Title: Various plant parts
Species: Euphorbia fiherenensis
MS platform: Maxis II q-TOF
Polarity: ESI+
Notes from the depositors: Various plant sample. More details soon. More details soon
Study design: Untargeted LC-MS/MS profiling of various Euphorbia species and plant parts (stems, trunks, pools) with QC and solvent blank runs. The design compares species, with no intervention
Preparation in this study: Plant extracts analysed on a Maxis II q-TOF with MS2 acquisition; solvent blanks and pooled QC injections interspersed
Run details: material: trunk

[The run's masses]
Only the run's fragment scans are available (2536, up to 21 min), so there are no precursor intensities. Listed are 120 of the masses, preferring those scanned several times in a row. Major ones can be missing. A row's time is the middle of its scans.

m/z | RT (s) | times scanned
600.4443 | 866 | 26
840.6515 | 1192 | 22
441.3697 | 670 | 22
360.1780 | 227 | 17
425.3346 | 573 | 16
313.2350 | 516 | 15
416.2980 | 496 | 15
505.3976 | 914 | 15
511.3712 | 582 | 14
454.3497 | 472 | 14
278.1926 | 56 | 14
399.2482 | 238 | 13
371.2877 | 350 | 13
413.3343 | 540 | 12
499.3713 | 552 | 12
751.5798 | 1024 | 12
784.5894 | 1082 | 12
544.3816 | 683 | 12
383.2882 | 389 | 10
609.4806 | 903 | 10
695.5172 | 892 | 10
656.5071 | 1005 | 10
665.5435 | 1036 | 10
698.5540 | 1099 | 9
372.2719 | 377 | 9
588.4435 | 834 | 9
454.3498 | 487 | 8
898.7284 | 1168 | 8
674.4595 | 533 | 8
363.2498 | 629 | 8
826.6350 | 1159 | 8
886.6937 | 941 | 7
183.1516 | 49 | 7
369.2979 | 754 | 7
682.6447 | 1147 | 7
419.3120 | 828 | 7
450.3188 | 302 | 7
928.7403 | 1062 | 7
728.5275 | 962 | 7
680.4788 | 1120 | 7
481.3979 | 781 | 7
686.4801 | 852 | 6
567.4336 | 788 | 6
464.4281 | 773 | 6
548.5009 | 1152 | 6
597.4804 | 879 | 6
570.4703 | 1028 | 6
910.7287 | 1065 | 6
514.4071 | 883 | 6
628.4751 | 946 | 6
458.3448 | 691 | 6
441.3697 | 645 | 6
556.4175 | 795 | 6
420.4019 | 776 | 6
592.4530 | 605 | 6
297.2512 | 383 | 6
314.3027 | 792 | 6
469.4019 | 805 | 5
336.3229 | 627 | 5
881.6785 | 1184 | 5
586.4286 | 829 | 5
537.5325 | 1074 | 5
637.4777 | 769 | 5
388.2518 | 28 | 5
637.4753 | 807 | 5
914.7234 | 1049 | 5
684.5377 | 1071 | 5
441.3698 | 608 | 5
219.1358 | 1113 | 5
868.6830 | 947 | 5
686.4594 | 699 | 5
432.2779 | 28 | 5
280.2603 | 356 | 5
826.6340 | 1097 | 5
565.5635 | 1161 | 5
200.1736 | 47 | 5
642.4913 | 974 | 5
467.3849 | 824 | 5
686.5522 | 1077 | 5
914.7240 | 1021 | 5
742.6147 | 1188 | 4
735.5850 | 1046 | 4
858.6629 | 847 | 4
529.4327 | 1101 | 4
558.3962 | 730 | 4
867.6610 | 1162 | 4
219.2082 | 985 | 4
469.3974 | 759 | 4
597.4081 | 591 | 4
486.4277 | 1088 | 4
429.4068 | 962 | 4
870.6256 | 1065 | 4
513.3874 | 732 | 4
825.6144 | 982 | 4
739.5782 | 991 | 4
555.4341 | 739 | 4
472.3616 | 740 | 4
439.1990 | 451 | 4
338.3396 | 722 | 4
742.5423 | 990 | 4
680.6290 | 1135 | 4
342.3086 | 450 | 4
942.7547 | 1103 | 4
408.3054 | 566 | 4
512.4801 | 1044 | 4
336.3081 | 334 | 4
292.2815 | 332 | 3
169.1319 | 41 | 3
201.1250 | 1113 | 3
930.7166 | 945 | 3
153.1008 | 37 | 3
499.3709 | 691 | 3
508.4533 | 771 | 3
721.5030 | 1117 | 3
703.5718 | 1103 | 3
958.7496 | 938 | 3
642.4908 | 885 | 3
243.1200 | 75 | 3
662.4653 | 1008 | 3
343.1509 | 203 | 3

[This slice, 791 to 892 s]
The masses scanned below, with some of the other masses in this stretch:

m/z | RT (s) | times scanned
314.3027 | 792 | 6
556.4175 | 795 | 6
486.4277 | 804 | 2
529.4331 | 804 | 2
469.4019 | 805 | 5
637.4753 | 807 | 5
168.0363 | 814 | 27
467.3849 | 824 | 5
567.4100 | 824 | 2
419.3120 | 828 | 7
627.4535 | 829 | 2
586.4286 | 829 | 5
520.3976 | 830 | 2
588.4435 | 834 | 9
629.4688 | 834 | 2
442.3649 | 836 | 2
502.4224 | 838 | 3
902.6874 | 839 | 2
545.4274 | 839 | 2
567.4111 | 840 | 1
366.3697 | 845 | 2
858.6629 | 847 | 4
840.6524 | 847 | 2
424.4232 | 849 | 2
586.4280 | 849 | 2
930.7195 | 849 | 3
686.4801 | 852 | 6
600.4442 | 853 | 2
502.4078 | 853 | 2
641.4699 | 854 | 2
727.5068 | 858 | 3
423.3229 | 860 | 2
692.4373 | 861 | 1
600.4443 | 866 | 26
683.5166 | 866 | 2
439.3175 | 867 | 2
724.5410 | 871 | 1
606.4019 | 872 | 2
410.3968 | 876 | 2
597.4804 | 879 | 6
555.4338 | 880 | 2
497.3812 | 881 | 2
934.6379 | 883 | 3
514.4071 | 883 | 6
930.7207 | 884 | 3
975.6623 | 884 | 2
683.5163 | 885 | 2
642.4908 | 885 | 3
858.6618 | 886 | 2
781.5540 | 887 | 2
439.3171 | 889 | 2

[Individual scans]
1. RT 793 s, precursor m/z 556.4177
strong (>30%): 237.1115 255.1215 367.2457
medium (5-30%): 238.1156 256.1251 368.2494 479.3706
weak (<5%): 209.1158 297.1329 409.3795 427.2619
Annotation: Ion C31H58NO7+, likely [M+NH4]+ of C31H54O7; structure open. Confidence 0.76.

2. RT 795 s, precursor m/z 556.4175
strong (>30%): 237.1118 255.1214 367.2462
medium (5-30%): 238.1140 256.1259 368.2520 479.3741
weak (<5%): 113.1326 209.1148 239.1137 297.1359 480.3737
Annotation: Ion C31H58NO7+, likely [M+NH4]+ of C31H54O7; structure open. Confidence 0.76.

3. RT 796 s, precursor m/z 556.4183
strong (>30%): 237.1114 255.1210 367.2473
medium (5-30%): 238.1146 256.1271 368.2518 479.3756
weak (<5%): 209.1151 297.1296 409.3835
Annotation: Ion C31H58NO7+, likely [M+NH4]+ of C31H54O7; structure open. Confidence 0.76.

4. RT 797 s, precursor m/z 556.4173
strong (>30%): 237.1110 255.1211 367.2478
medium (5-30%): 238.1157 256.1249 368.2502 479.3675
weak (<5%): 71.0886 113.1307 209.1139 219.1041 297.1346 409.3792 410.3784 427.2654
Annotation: Ion C31H58NO7+, likely [M+NH4]+ of C31H54O7; structure open. Confidence 0.76.

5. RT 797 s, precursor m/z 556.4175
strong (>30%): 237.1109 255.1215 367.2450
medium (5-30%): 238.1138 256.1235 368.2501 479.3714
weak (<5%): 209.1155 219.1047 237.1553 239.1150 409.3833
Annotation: Ion C31H58NO7+, likely [M+NH4]+ of C31H54O7; structure open. Confidence 0.76.

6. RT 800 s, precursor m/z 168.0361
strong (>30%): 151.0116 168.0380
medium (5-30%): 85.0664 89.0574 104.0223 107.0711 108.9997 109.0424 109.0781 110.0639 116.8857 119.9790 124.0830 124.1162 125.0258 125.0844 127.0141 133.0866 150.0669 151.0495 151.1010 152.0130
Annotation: Candidate ion formulas, none certain: C4H7N3NaO3+ 0.10. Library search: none.

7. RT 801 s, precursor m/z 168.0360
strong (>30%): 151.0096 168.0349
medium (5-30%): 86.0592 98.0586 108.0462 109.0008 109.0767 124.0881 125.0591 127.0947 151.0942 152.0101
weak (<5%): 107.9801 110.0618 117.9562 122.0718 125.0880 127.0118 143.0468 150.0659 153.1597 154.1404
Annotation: Precursor loses NH3 to 151.0096. No confident formula. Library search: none.

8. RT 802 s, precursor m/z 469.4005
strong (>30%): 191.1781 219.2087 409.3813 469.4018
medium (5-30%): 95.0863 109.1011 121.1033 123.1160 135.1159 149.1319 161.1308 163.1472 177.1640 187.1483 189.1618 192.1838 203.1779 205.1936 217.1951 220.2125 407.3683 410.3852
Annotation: The ion is C32H53O2+. Confidence 1.00. Class: Prenol lipids.

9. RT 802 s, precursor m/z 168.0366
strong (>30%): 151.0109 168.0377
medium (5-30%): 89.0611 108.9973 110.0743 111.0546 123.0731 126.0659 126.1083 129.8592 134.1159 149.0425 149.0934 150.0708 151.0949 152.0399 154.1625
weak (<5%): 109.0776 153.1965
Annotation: Precursor loses NH3 to 151.0109. No confident formula. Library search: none.

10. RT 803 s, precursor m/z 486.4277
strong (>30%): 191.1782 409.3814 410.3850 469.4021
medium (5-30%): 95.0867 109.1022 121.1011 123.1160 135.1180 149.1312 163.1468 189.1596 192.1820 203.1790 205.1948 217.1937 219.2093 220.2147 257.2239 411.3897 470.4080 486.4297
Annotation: Ion C32H56NO2+, likely [M+NH4]+ of C32H52O2; structure open. Confidence 0.93. Class: Prenol lipids.
Ranked candidates for C32H52O2 [M+NH4]+: lupeol acetate, C=C(C)C1CCC2(C)CCC3(C)C(CCC4C5(C)CCC(OC(C)=O)C(C)(C)C5CCC43C)C12 19%; taraxasterol acetate, C=C1CCC2(C)CCC3(C)C(CCC4C5(C)CCC(OC(C)=O)C(C)(C)C5CCC43C)C2C1C 12%; Germanicol acetate, CC(=O)OC1CCC2(C)C(CCC3(C)C2CCC2C4=CC(C)(C)CCC4(C)CCC23C)C1(C)C 9%; something else 60%

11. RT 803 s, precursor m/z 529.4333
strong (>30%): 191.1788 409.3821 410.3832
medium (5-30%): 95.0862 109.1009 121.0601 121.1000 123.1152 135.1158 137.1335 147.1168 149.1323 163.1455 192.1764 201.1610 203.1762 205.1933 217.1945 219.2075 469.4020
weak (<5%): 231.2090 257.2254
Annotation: By mass alone: 137.1335 C10H17+, 95.0862 C7H11+. Candidate ion formulas, none certain: C33H57N2O3+ 0.13. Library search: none.

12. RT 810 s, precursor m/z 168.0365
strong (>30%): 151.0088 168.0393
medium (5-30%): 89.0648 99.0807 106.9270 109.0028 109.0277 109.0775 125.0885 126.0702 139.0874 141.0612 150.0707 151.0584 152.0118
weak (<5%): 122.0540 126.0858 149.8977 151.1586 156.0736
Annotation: Precursor loses NH3 to 151.0088. No confident formula. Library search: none.

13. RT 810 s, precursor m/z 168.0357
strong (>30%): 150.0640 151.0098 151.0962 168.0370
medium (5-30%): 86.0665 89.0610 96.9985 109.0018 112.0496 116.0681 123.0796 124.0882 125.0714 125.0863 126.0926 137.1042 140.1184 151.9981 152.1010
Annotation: Precursor loses NH3 to 151.0098. By mass alone: 89.0610 C4H9O2+. No confident formula. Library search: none.

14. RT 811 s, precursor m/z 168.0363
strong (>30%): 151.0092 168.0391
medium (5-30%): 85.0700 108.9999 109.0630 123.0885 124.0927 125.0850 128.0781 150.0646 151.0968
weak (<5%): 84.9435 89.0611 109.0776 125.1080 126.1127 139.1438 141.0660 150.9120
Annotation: Precursor loses NH3 to 151.0092. Candidate ion formulas, none certain: C4H7N3NaO3+ 0.08. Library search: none.

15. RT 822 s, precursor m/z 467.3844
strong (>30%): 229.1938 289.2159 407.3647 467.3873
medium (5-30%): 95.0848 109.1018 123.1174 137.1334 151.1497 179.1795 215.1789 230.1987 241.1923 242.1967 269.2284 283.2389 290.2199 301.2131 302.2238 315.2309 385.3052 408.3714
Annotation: The ion is C32H51O2+. Confidence 0.98.

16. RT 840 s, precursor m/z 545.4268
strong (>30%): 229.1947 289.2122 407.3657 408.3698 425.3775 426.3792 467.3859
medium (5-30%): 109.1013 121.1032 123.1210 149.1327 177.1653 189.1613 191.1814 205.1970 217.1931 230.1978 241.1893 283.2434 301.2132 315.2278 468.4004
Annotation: By mass alone: 149.1327 C11H17+. No confident formula. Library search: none.

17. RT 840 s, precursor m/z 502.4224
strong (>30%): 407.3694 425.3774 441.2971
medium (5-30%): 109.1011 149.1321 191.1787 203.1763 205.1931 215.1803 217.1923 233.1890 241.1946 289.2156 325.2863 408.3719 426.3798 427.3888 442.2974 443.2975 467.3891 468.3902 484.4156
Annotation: Ion C32H56NO3+, likely [M+NH4]+ of C32H52O3; structure open. Confidence 0.93.

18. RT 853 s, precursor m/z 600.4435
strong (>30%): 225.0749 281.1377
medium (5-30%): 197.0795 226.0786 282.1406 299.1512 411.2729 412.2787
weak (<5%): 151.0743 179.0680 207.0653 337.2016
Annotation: Best ion formula, uncertain: C33H62NO8+. Confidence 0.66.

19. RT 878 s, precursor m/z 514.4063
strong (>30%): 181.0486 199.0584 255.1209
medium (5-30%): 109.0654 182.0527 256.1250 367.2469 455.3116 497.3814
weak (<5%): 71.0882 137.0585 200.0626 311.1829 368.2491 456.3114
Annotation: Ion C29H56NO6+, likely [M+NH4]+ of C29H52O6; structure open. Confidence 0.83. Class: Fatty Acyls.

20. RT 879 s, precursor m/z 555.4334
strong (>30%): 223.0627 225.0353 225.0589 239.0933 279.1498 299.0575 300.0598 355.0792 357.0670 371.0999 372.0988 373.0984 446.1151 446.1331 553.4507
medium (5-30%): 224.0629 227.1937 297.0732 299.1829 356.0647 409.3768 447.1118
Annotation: Precursor loses C6H10O4 to 409.3768. Best ion formula, uncertain: C31H59N2O6+. Another ion of the same compound would help confirm this. Some main peaks are unassigned, so the spectrum may be mixed.

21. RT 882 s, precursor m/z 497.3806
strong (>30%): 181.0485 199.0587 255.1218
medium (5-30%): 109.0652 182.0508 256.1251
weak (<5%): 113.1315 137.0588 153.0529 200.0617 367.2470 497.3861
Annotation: Elutes with scan 19, and together they fit one molecule, C29H52O6, as [M+NH4]+ there and [M+H]+ here. So this ion is probably C29H53O6+.

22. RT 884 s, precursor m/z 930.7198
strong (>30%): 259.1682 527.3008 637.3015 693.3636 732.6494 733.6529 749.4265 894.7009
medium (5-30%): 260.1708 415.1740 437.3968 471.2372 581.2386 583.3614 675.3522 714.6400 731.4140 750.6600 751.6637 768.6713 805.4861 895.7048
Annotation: Precursor loses 2 H2O to 894.7009, C6H10O5 to 768.6713, C6H12O6 to 750.6600. No confident formula. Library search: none.

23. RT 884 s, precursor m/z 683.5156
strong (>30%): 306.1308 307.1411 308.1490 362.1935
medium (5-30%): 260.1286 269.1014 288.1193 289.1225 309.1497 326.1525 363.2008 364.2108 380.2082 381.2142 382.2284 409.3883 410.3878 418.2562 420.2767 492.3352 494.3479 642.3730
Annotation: Best ion formula, uncertain: C38H71N2O8+. Another ion of the same compound would help confirm this. Confidence 0.50.

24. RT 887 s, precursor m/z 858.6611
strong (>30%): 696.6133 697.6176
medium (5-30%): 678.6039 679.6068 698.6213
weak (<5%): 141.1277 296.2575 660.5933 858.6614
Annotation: Precursor loses C6H10O5 to 696.6133, C6H12O6 to 678.6039. Probably HexCer 42:2;O5, C48H91NO11, as [M+H]+. This scan alone may not settle the call. Confidence 0.73.

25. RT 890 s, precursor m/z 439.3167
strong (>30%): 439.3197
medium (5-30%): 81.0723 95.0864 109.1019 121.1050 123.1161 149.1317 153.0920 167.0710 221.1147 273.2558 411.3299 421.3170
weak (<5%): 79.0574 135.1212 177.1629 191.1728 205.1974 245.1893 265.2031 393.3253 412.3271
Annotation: The ion is C29H43O3+. This scan alone may not settle the call.

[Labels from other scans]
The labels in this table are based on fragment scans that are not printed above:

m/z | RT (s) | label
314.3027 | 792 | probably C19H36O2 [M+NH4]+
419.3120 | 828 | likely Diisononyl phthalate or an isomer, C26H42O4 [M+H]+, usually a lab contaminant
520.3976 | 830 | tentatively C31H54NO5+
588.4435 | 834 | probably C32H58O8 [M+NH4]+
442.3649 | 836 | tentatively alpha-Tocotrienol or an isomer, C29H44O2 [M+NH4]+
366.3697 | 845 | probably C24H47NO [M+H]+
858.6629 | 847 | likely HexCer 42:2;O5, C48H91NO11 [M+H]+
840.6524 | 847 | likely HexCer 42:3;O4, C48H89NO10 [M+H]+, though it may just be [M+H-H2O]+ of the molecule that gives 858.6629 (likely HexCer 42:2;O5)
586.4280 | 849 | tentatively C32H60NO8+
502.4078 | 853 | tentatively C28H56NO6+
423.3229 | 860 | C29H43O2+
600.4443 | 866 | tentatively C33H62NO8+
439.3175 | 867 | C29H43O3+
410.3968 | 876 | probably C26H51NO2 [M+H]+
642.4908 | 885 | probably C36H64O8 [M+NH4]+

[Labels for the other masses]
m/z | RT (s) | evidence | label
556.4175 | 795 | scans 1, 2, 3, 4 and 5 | probably C31H54O7 [M+NH4]+
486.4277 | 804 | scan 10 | probably C32H52O2 [M+NH4]+
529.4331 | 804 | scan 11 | unknown
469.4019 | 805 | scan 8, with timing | probably [M+H]+ of the molecule that gives 486.4277 (C32H52O2)
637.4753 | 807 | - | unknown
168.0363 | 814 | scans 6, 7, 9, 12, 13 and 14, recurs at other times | unknown (perhaps background, or a peak's tail)
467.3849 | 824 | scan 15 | C32H51O2+
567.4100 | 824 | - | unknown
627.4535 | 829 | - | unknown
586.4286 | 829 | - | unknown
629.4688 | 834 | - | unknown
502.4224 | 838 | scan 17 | probably C32H52O3 [M+NH4]+
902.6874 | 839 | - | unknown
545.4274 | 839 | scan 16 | unknown
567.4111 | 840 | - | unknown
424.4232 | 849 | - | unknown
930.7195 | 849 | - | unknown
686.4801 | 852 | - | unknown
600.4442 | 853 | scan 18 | tentatively C33H62NO8+
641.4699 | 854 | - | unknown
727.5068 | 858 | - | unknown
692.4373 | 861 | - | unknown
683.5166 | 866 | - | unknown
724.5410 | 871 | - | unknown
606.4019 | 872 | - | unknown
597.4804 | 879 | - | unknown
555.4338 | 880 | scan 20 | tentatively C31H59N2O6+ (the spectrum may be mixed)
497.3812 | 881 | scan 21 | probably C29H52O6 [M+H]+
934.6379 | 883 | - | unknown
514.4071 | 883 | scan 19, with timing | probably [M+NH4]+ of the molecule that gives 497.3812 (C29H52O6)
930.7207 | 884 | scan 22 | unknown
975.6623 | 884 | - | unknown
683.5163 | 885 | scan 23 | tentatively C38H71N2O8+
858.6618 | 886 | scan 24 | likely HexCer 42:2;O5, C48H91NO11 [M+H]+
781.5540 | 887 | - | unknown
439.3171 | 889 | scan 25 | probably C29H43O3+

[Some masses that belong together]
- At 804 s, 2 masses probably come from one molecule, C32H52O2: 486.4277 [M+NH4]+ and 469.4019 [M+H]+.
- At 881 s, 2 masses probably come from one molecule, C29H52O6: 497.3812 [M+H]+ and 514.4071 [M+NH4]+.